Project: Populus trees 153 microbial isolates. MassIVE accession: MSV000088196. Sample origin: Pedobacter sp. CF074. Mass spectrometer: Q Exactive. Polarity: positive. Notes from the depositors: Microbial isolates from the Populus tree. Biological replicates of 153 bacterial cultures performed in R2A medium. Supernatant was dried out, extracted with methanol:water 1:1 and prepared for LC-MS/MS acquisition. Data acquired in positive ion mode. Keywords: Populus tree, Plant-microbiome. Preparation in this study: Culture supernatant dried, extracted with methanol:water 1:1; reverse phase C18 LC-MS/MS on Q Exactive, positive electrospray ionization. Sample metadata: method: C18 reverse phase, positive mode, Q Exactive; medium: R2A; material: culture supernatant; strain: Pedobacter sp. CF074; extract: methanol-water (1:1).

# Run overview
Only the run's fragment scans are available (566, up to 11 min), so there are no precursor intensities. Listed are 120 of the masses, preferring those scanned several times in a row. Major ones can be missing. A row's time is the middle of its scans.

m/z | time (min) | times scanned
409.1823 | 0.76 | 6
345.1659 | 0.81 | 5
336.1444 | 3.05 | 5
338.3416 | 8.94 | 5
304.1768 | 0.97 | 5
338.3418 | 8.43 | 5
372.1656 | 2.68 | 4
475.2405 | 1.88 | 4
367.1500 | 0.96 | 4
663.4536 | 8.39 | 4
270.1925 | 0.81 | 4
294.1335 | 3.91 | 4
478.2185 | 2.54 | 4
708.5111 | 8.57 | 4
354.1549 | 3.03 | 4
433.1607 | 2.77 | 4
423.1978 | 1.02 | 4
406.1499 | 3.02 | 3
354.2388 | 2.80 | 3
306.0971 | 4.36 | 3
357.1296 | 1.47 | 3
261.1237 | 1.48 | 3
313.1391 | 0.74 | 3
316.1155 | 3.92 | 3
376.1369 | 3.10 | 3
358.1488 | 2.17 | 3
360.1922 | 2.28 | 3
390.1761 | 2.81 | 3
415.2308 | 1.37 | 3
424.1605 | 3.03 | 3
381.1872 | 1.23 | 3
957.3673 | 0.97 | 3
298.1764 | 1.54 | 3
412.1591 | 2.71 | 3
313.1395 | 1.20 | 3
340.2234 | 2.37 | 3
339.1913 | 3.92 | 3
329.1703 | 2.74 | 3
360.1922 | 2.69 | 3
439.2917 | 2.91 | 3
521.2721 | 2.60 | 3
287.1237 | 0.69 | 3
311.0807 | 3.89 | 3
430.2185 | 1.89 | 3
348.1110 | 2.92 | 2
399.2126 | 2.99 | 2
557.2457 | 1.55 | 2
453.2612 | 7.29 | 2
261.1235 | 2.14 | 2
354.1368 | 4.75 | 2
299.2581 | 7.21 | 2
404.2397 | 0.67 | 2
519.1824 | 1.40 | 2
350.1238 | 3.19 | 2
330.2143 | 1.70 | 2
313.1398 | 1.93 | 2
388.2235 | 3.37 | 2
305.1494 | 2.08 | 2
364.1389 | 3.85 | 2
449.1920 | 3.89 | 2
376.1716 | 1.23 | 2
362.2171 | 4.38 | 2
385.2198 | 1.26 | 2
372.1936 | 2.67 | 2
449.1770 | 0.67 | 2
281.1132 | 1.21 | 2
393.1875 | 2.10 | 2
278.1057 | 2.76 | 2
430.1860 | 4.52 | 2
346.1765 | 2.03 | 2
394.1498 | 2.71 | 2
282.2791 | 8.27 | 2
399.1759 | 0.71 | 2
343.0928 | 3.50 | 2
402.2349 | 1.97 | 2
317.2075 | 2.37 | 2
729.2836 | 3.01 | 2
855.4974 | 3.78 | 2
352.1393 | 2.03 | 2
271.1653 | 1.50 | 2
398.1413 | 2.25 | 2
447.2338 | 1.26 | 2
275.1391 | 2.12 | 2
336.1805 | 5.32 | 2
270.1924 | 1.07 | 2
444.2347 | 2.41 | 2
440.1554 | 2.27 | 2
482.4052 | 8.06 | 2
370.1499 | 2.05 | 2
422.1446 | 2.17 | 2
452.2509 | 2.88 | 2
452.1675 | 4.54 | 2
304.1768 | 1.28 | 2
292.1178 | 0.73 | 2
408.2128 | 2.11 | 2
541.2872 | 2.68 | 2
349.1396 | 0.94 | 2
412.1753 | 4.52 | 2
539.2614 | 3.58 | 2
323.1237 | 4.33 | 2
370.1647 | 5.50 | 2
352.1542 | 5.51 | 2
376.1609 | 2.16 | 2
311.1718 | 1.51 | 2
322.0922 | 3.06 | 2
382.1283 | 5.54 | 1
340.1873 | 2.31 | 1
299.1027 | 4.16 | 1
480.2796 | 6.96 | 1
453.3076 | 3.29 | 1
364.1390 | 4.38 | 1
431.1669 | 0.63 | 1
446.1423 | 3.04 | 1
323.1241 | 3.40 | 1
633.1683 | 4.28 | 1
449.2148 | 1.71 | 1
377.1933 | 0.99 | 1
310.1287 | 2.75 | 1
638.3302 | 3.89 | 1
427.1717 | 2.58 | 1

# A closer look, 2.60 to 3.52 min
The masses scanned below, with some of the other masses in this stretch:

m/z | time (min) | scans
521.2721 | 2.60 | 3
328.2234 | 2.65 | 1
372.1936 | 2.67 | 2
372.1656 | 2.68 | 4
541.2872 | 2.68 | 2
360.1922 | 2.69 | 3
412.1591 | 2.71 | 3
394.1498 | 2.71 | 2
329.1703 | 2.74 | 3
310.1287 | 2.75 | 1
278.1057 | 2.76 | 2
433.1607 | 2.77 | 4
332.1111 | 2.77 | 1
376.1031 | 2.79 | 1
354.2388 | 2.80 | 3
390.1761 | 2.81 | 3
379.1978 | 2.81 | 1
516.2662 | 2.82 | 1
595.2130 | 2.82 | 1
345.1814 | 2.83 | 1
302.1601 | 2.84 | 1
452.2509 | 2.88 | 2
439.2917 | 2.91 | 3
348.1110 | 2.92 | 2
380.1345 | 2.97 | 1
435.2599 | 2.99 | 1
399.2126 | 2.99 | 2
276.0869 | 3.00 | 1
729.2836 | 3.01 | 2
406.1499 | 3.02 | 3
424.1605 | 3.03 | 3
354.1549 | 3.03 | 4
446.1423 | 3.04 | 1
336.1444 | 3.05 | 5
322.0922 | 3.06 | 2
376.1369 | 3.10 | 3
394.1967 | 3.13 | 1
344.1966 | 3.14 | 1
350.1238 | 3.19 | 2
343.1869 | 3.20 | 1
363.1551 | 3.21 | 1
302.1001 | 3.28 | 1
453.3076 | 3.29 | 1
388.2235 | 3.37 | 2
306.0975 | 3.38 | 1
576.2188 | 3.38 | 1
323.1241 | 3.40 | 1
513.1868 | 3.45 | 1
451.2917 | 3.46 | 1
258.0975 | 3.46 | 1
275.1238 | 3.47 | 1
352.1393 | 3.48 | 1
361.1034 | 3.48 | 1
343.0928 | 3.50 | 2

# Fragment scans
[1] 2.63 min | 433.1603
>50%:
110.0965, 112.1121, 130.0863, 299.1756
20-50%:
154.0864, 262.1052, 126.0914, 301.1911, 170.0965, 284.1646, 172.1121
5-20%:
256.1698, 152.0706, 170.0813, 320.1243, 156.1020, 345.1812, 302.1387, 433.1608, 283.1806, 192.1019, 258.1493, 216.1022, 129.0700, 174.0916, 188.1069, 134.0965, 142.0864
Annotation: Best formula C21H24N2O8 as [M+H]+; not identified further.
Fragment ions:
- m/z 110.0965 C7H12N+
- m/z 112.1121 C7H14N+
- m/z 126.0914 C7H12NO+
- m/z 129.0700 C10H9+
- m/z 130.0863 C6H12NO2+
- m/z 134.0965 C9H12N+
- m/z 142.0864 C7H12NO2+
- m/z 152.0706 C8H10NO2+
- m/z 154.0864 C8H12NO2+
- m/z 156.1020 C8H14NO2+
- m/z 170.0813 C8H12NO3+
- m/z 170.0965 C12H12N+
- m/z 172.1121 C12H14N+
- m/z 174.0916 C11H12NO+
- m/z 188.1069 C12H14NO+
- m/z 192.1019 C11H14NO2+
- m/z 216.1022 C13H14NO2+
- m/z 256.1698 C17H22NO+
- m/z 258.1493 C16H20NO2+
- m/z 283.1806 C18H23N2O+
- m/z 284.1646 C18H22NO2+
- m/z 299.1756 C18H23N2O2+
- m/z 301.1911 C18H25N2O2+
- m/z 302.1387 C17H20NO4+
- m/z 345.1812 C19H25N2O4+
- m/z 433.1608 C21H25N2O8+ precursor

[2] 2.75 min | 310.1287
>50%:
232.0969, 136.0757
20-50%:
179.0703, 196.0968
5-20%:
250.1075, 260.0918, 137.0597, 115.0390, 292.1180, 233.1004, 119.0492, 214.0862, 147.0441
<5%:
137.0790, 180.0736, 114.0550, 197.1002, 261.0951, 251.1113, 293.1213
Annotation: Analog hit: 3-hydroxypentanoyl tyrosine | CCC(O)CC(=O)NC(Cc1ccc(O)cc1)C(=O)O | [M+H]+ | delta +27.9949 | +CO. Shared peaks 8, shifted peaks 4. So [M+H]+ of C15H19NO6. The link is tentative.
Fragment ions:
- m/z 115.0390 C5H7O3+
- m/z 119.0492 C8H7O+
- m/z 136.0757 C8H10NO+
- m/z 137.0597 C8H9O2+
- m/z 147.0441 C9H7O2+
- m/z 179.0703 C10H11O3+
- m/z 196.0968 C10H14NO3+
- m/z 232.0969 C13H14NO3+
- m/z 250.1075 C13H16NO4+

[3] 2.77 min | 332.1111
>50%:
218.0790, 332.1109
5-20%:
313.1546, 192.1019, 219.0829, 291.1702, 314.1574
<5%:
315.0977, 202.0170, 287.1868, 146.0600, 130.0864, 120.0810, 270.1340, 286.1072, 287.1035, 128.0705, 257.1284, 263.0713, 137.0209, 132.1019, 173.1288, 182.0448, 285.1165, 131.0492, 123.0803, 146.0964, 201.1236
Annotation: Appears at about the same time as scan 2, and the two masses fit one molecule, C15H19NO6, as [M+H]+ there and [M+Na]+ here. That would make the ion C15H19NNaO6+.
Fragment ions:
- m/z 192.1019 C11H14NO2+
- m/z 218.0790 C10H13NNaO3+
- m/z 332.1109 C15H19NNaO6+ precursor

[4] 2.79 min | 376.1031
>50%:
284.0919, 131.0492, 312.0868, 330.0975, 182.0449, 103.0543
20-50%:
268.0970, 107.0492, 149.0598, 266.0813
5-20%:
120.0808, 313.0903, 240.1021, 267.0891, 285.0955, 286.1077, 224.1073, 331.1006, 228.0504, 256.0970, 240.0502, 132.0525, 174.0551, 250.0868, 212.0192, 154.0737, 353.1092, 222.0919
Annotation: Ion formula C18H18NO8+; adduct and structure open. (p = 0.99).
Fragment ions:
- m/z 103.0543 C8H7+
- m/z 107.0492 C7H7O+
- m/z 131.0492 C9H7O+
- m/z 149.0598 C9H9O2+
- m/z 174.0551 C10H8NO2+
- m/z 182.0449 C8H8NO4+
- m/z 212.0192 C8H6NO6+
- m/z 222.0919 C15H12NO+
- m/z 224.1073 C15H14NO+
- m/z 228.0504 C9H10NO6+
- m/z 240.0502 C10H10NO6+
- m/z 240.1021 C15H14NO2+
- m/z 250.0868 C16H12NO2+
- m/z 256.0970 C15H14NO3+
- m/z 266.0813 C16H12NO3+
- m/z 267.0891 C16H13NO3+•
- m/z 268.0970 C16H14NO3+
- m/z 284.0919 C16H14NO4+
- m/z 286.1077 C16H16NO4+
- m/z 312.0868 C17H14NO5+
- m/z 330.0975 C17H16NO6+

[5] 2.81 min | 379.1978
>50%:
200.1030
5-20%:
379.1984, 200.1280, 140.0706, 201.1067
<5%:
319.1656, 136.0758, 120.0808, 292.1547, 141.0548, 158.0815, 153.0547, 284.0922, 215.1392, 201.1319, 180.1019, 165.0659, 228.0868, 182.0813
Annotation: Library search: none. Ranked ion formulas (unconfirmed): C18H27N4O5+, score 0.56. If right, neutral C18H26N4O5, [M+H]+. If C18H27N4O5+: peaks explained: 200.1280 C10H18NO3+, 200.1030 C8H14N3O3+, 140.0706 C7H10NO2+.

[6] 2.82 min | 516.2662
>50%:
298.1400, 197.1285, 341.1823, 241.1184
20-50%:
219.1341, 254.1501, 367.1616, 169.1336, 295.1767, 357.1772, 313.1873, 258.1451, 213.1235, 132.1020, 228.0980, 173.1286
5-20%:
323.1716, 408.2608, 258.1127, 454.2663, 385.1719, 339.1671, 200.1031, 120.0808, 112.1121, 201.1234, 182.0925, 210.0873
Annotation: Likely formula C22H37N5O9 ([M+H]+, ion C22H38N5O9+). (p = 0.96).
Fragment ions:
- m/z 112.1121 C7H14N+
- m/z 132.1020 C6H14NO2+
- m/z 169.1336 C9H17N2O+
- m/z 173.1286 C8H17N2O2+
- m/z 182.0925 C8H12N3O2+
- m/z 197.1285 C10H17N2O2+
- m/z 200.1031 C8H14N3O3+
- m/z 201.1234 C9H17N2O3+
- m/z 210.0873 C9H12N3O3+
- m/z 213.1235 C10H17N2O3+
- m/z 219.1341 C9H19N2O4+
- m/z 228.0980 C9H14N3O4+
- m/z 241.1184 C11H17N2O4+
- m/z 254.1501 C12H20N3O3+
- m/z 258.1127 C15H16NO3+
- m/z 258.1451 C11H20N3O4+
- m/z 295.1767 C14H23N4O3+
- m/z 298.1400 C13H20N3O5+
- m/z 313.1873 C14H25N4O4+
- m/z 339.1671 C15H23N4O5+
- m/z 341.1823 C15H25N4O5+
- m/z 357.1772 C15H25N4O6+
- m/z 367.1616 C16H23N4O6+
- m/z 385.1719 C16H25N4O7+
- m/z 454.2663 C21H36N5O6+

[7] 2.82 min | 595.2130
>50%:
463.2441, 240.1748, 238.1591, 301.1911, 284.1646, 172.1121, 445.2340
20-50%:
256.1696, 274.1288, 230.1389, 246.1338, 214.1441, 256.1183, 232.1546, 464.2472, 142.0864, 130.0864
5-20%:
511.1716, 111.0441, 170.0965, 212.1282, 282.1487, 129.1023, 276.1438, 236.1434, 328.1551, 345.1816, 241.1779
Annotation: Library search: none. Ranked ion formulas (unconfirmed): C27H35N2O13+, score 0.48. Low-mass fragments fit 172.1121 C12H14N+, 170.0965 C12H12N+, 142.0864 C7H12NO2+, 130.0864 C6H12NO2+, 129.1023 C6H13N2O+, 111.0441 C6H7O2+.

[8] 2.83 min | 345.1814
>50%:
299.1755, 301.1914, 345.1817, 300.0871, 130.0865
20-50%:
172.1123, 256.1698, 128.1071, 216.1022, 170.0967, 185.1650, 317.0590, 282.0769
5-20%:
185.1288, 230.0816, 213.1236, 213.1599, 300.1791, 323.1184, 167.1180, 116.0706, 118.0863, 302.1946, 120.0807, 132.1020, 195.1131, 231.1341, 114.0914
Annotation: Likely formula C19H24N2O4 ([M+H]+, ion C19H25N2O4+). (p = 0.79).
Fragment ions:
- m/z 114.0914 C6H12NO+
- m/z 116.0706 C5H10NO2+
- m/z 118.0863 C5H12NO2+
- m/z 128.1071 C7H14NO+
- m/z 130.0865 C6H12NO2+
- m/z 132.1020 C6H14NO2+
- m/z 167.1180 C9H15N2O+
- m/z 170.0967 C12H12N+
- m/z 172.1123 C12H14N+
- m/z 185.1288 C9H17N2O2+
- m/z 195.1131 C10H15N2O2+
- m/z 213.1236 C10H17N2O3+
- m/z 213.1599 C11H21N2O2+
- m/z 216.1022 C13H14NO2+
- m/z 230.0816 C13H12NO3+
- m/z 231.1341 C10H19N2O4+
- m/z 256.1698 C17H22NO+
- m/z 299.1755 C18H23N2O2+
- m/z 301.1914 C18H25N2O2+
- m/z 345.1817 C19H25N2O4+ precursor

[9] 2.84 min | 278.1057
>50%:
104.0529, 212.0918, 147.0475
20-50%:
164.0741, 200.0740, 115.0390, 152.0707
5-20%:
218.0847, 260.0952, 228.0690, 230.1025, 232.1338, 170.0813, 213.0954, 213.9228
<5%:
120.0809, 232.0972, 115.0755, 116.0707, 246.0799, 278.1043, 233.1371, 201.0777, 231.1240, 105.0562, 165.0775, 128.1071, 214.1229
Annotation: Likely formula C11H19NO5S ([M+H]+, ion C11H20NO5S+). (p = 1.00).
Fragment ions:
- m/z 104.0529 C4H10NS+
- m/z 115.0390 C5H7O3+
- m/z 115.0755 C6H11O2+
- m/z 147.0475 C6H11O2S+
- m/z 152.0707 C8H10NO2+
- m/z 164.0741 C6H14NO2S+
- m/z 170.0813 C8H12NO3+
- m/z 200.0740 C9H14NO2S+
- m/z 212.0918 C10H14NO4+
- m/z 218.0847 C9H16NO3S+
- m/z 228.0690 C10H14NO3S+
- m/z 230.1025 C10H16NO5+
- m/z 260.0952 C11H18NO4S+
- m/z 278.1043 C11H20NO5S+ precursor

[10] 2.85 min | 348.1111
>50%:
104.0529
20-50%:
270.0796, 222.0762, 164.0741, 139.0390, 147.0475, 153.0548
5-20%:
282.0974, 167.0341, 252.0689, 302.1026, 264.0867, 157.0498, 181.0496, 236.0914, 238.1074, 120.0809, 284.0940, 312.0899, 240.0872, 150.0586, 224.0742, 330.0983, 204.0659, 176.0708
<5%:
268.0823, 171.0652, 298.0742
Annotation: Likely formula C14H21NO7S ([M+H]+, ion C14H22NO7S+). (p = 0.98).
Fragment ions:
- m/z 104.0529 C4H10NS+
- m/z 139.0390 C7H7O3+
- m/z 147.0475 C6H11O2S+
- m/z 150.0586 C5H12NO2S+
- m/z 153.0548 C8H9O3+
- m/z 157.0498 C7H9O4+
- m/z 164.0741 C6H14NO2S+
- m/z 167.0341 C8H7O4+
- m/z 171.0652 C8H11O4+
- m/z 176.0708 C10H10NO2+
- m/z 181.0496 C9H9O4+
- m/z 204.0659 C11H10NO3+
- m/z 222.0762 C11H12NO4+
- m/z 224.0742 C11H14NO2S+
- m/z 236.0914 C12H14NO4+
- m/z 238.1074 C12H16NO4+
- m/z 240.0872 C11H14NO5+
- m/z 252.0689 C12H14NO3S+
- m/z 264.0867 C13H14NO5+
- m/z 268.0823 C12H14NO6+
- m/z 270.0796 C12H16NO4S+
- m/z 282.0974 C13H16NO6+
- m/z 298.0742 C13H16NO5S+
- m/z 312.0899 C14H18NO5S+

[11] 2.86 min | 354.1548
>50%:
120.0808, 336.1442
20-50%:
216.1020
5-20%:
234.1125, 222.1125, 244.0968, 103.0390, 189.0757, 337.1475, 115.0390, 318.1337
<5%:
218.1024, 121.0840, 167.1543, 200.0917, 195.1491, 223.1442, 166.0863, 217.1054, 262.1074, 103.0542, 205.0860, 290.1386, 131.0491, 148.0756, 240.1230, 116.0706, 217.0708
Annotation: Likely formula C17H23NO7 ([M+H]+, ion C17H24NO7+). (p = 1.00).
Fragment ions:
- m/z 103.0390 C4H7O3+
- m/z 115.0390 C5H7O3+
- m/z 189.0757 C8H13O5+
- m/z 200.0917 C9H14NO4+
- m/z 216.1020 C13H14NO2+
- m/z 218.1024 C9H16NO5+
- m/z 222.1125 C12H16NO3+
- m/z 234.1125 C13H16NO3+
- m/z 244.0968 C14H14NO3+
- m/z 318.1337 C17H20NO5+
- m/z 336.1442 C17H22NO6+

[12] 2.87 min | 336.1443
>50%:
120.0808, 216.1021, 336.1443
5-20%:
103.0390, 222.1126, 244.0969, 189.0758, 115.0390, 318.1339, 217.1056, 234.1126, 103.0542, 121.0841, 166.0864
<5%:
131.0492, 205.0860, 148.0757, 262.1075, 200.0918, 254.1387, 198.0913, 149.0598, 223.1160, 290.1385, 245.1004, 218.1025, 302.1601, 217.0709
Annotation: Appears at about the same time as scan 11, and the two masses fit one molecule, C17H23NO7, as [M+H]+ there and [M+H-H2O]+ here. That would make the ion C17H22NO6+.
Fragment ions:
- m/z 103.0390 C4H7O3+
- m/z 103.0542 C8H7+
- m/z 115.0390 C5H7O3+
- m/z 131.0492 C9H7O+
- m/z 166.0864 C9H12NO2+
- m/z 189.0758 C8H13O5+
- m/z 216.1021 C13H14NO2+
- m/z 222.1126 C12H16NO3+
- m/z 234.1126 C13H16NO3+
- m/z 244.0969 C14H14NO3+
- m/z 318.1339 C17H20NO5+
- m/z 336.1443 C17H22NO6+ precursor

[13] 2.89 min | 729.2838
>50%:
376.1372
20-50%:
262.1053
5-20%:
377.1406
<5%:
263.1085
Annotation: Elutes with scan 11, and together they fit one molecule, C17H23NO7, as [M+H]+ there and [2M+Na]+ here. That would make the ion C34H46N2NaO14+.
Fragment ions:
- m/z 262.1053 C12H17NNaO4+
- m/z 376.1372 C17H23NNaO7+

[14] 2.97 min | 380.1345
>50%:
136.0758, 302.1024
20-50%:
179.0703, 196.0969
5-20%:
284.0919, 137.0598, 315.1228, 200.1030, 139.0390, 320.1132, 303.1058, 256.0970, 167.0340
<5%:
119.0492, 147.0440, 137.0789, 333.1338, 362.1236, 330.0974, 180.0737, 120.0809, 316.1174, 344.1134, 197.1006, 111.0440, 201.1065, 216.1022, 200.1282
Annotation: Best ion formula, uncertain: C18H22NO8+. (p = 0.82).
Fragment ions:
- m/z 119.0492 C8H7O+
- m/z 136.0758 C8H10NO+
- m/z 137.0598 C8H9O2+
- m/z 139.0390 C7H7O3+
- m/z 167.0340 C8H7O4+
- m/z 179.0703 C10H11O3+
- m/z 196.0969 C10H14NO3+
- m/z 256.0970 C15H14NO3+
- m/z 284.0919 C16H14NO4+
- m/z 302.1024 C16H16NO5+
- m/z 320.1132 C16H18NO6+

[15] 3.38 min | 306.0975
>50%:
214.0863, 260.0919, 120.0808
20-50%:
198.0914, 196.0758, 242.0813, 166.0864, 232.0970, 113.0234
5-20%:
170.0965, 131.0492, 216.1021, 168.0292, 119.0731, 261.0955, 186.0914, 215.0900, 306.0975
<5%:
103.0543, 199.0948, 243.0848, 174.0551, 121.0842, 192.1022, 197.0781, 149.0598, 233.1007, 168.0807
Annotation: Ion formula C15H16NO6+; adduct and structure open. (p = 1.00).
Fragment ions:
- m/z 103.0543 C8H7+
- m/z 113.0234 C5H5O3+
- m/z 131.0492 C9H7O+
- m/z 166.0864 C9H12NO2+
- m/z 168.0292 C7H6NO4+
- m/z 170.0965 C12H12N+
- m/z 186.0914 C12H12NO+
- m/z 196.0758 C13H10NO+
- m/z 198.0914 C13H12NO+
- m/z 214.0863 C13H12NO2+
- m/z 216.1021 C13H14NO2+
- m/z 232.0970 C13H14NO3+
- m/z 242.0813 C14H12NO3+
- m/z 260.0919 C14H14NO4+
- m/z 306.0975 C15H16NO6+ precursor

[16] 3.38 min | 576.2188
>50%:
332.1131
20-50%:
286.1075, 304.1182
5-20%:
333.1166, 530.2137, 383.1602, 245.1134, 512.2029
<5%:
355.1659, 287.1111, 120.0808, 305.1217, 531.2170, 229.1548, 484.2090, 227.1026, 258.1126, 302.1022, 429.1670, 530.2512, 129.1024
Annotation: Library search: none. Ranked ion formulas (unconfirmed): C27H34N3O11+, score 0.40.

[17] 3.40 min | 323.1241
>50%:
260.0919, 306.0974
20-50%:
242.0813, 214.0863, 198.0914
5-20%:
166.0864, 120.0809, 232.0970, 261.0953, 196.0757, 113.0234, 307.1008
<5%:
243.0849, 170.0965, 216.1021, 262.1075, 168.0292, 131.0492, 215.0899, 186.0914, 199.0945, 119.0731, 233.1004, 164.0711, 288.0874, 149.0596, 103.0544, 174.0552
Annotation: Ion formula C15H19N2O6+; adduct and structure open. (p = 1.00). Likely class: Carboxylic acids and derivatives.
Fragment ions:
- m/z 113.0234 C5H5O3+
- m/z 166.0864 C9H12NO2+
- m/z 170.0965 C12H12N+
- m/z 196.0757 C13H10NO+
- m/z 198.0914 C13H12NO+
- m/z 214.0863 C13H12NO2+
- m/z 232.0970 C13H14NO3+
- m/z 242.0813 C14H12NO3+
- m/z 260.0919 C14H14NO4+
- m/z 306.0974 C15H16NO6+

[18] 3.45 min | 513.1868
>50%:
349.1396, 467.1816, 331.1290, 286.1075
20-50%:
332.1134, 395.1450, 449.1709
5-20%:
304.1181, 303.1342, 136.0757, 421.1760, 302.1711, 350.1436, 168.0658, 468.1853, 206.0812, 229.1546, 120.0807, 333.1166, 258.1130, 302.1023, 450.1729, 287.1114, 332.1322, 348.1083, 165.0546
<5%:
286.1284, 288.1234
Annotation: Likely formula C26H28N2O9 ([M+H]+, ion C26H29N2O9+). (p = 0.91).
Fragment ions:
- m/z 136.0757 C8H10NO+
- m/z 165.0546 C9H9O3+
- m/z 168.0658 C8H10NO3+
- m/z 206.0812 C11H12NO3+
- m/z 229.1546 C11H21N2O3+
- m/z 258.1130 C15H16NO3+
- m/z 286.1075 C16H16NO4+
- m/z 286.1284 C13H20NO6+
- m/z 288.1234 C16H18NO4+
- m/z 302.1023 C16H16NO5+
- m/z 303.1342 C16H19N2O4+
- m/z 304.1181 C16H18NO5+
- m/z 331.1290 C17H19N2O5+
- m/z 332.1134 C17H18NO6+
- m/z 348.1083 C17H18NO7+
- m/z 349.1396 C17H21N2O6+
- m/z 395.1450 C18H23N2O8+
- m/z 421.1760 C24H25N2O5+
- m/z 449.1709 C25H25N2O6+
- m/z 467.1816 C25H27N2O7+

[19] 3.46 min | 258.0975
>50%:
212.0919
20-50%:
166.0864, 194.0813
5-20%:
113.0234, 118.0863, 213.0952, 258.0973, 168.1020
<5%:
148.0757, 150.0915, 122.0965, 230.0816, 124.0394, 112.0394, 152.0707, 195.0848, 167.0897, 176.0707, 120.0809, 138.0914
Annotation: Ion formula C11H16NO6+; adduct and structure open. (p = 1.00).
Fragment ions:
- m/z 113.0234 C5H5O3+
- m/z 118.0863 C5H12NO2+
- m/z 166.0864 C9H12NO2+
- m/z 168.1020 C9H14NO2+
- m/z 194.0813 C10H12NO3+
- m/z 212.0919 C10H14NO4+
- m/z 258.0973 C11H16NO6+ precursor

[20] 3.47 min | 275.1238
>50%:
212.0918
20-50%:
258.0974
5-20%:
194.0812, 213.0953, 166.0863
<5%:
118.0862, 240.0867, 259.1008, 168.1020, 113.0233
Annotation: Likely formula C11H15NO6 ([M+NH4]+, ion C11H19N2O6+). (p = 0.95).
Possible structures for C11H15NO6 [M+NH4]+ (probability):
- CC(C)C(NC(=O)C(O)=CC=CC(=O)O)C(=O)O (in silico) (12%)
- something else (88%)
Fragment ions:
- m/z 118.0862 C5H12NO2+
- m/z 166.0863 C9H12NO2+
- m/z 194.0812 C10H12NO3+
- m/z 212.0918 C10H14NO4+
- m/z 258.0974 C11H16NO6+

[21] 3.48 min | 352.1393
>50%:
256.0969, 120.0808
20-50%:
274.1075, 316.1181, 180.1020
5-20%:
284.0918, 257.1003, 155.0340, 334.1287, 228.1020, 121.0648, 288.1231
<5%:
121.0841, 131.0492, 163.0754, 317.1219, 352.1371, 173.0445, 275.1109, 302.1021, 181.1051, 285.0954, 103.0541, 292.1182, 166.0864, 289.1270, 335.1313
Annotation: Likely formula C17H21NO7 ([M+H]+, ion C17H22NO7+). (p = 0.99).
Fragment ions:
- m/z 121.0648 C8H9O+
- m/z 155.0340 C7H7O4+
- m/z 180.1020 C10H14NO2+
- m/z 228.1020 C14H14NO2+
- m/z 256.0969 C15H14NO3+
- m/z 274.1075 C15H16NO4+
- m/z 284.0918 C16H14NO4+
- m/z 288.1231 C16H18NO4+
- m/z 316.1181 C17H18NO5+
- m/z 334.1287 C17H20NO6+
- m/z 352.1371 C17H22NO7+ precursor

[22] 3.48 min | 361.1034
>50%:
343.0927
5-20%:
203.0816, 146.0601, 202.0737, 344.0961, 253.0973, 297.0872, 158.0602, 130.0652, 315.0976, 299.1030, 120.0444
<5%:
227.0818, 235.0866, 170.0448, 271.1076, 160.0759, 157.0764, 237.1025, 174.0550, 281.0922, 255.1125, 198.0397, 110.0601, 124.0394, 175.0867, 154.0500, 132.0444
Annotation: Likely formula C17H16N2O7 ([M+H]+, ion C17H17N2O7+). (p = 0.71).
Fragment ions:
- m/z 120.0444 C7H6NO+
- m/z 130.0652 C9H8N+
- m/z 146.0601 C9H8NO+
- m/z 158.0602 C10H8NO+
- m/z 202.0737 C11H10N2O2+•
- m/z 203.0816 C11H11N2O2+
- m/z 227.0818 C13H11N2O2+
- m/z 253.0973 C15H13N2O2+
- m/z 297.0872 C16H13N2O4+
- m/z 299.1030 C16H15N2O4+
- m/z 315.0976 C16H15N2O5+
- m/z 343.0927 C17H15N2O6+

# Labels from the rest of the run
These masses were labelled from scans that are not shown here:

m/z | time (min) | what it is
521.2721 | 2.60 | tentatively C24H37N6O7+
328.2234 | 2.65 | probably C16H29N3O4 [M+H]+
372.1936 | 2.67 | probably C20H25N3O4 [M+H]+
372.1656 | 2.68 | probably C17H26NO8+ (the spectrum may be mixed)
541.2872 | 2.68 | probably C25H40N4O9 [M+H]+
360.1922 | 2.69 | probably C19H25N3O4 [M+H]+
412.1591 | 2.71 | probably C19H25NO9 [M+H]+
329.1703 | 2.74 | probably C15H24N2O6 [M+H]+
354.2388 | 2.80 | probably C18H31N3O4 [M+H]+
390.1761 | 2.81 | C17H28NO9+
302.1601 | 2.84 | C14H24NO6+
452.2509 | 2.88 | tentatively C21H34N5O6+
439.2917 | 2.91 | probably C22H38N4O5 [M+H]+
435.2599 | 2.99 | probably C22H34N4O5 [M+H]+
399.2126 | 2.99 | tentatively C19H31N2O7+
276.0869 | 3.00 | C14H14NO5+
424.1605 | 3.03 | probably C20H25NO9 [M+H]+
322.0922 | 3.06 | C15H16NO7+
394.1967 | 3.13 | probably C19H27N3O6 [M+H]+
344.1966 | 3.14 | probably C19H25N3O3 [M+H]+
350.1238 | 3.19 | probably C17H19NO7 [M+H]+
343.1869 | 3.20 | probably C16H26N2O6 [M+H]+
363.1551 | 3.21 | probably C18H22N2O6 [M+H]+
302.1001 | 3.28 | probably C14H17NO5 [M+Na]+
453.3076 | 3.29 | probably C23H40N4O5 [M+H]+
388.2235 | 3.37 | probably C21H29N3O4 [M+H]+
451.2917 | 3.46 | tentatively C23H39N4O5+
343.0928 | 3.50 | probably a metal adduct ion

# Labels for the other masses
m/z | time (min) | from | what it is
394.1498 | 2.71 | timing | probably [M+H-H2O]+ of the molecule that gives 412.1591 (C19H25NO9)
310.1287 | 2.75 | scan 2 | probably C15H19NO6 [M+H]+
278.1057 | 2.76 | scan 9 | probably C11H19NO5S [M+H]+
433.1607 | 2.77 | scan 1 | probably C21H24N2O8 [M+H]+
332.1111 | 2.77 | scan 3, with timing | probably [M+Na]+ of the molecule that gives 310.1287 (C15H19NO6)
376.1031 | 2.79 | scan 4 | C18H18NO8+
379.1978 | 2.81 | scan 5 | no label
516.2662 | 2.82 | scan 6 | probably C22H37N5O9 [M+H]+
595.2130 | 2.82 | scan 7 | no label
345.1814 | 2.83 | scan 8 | probably C19H24N2O4 [M+H]+
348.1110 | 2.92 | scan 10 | probably C14H21NO7S [M+H]+
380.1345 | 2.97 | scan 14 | tentatively C18H22NO8+
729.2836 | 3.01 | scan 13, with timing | probably [2M+Na]+ of the molecule that gives 354.1549 (C17H23NO7)
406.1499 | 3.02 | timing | probably [M+H-H2O]+ of the molecule that gives 424.1605 (C20H25NO9)
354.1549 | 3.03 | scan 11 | probably C17H23NO7 [M+H]+
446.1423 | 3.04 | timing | probably [M+Na]+ of the molecule that gives 424.1605 (C20H25NO9)
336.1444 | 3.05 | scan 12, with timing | probably [M+H-H2O]+ of the molecule that gives 354.1549 (C17H23NO7)
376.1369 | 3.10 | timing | probably [M+Na]+ of the molecule that gives 354.1549 (C17H23NO7)
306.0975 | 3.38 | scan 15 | C15H16NO6+
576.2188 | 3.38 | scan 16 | no label
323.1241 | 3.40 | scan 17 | C15H19N2O6+
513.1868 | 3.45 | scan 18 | probably C26H28N2O9 [M+H]+
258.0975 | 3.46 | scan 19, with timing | probably [M+H]+ of the molecule that gives 275.1238 (C11H15NO6)
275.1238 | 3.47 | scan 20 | probably C11H15NO6 [M+NH4]+
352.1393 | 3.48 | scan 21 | probably C17H21NO7 [M+H]+
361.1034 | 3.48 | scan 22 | probably C17H16N2O7 [M+H]+

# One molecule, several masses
- At 2.71 min, 2 masses probably come from one molecule, C19H25NO9: 412.1591 [M+H]+ and 394.1498 [M+H-H2O]+.
- At 2.75 min, 2 masses probably come from one molecule, C15H19NO6: 310.1287 [M+H]+ and 332.1111 [M+Na]+.
- At 3.03 min, 3 masses probably come from one molecule, C20H25NO9: 424.1605 [M+H]+, 446.1423 [M+Na]+ and 406.1499 [M+H-H2O]+.
- At 3.03 min, 4 masses probably come from one molecule, C17H23NO7: 354.1549 [M+H]+, 376.1369 [M+Na]+, 336.1444 [M+H-H2O]+ and 729.2836 [2M+Na]+.
- At 3.47 min, 2 masses probably come from one molecule, C11H15NO6: 275.1238 [M+NH4]+ and 258.0975 [M+H]+.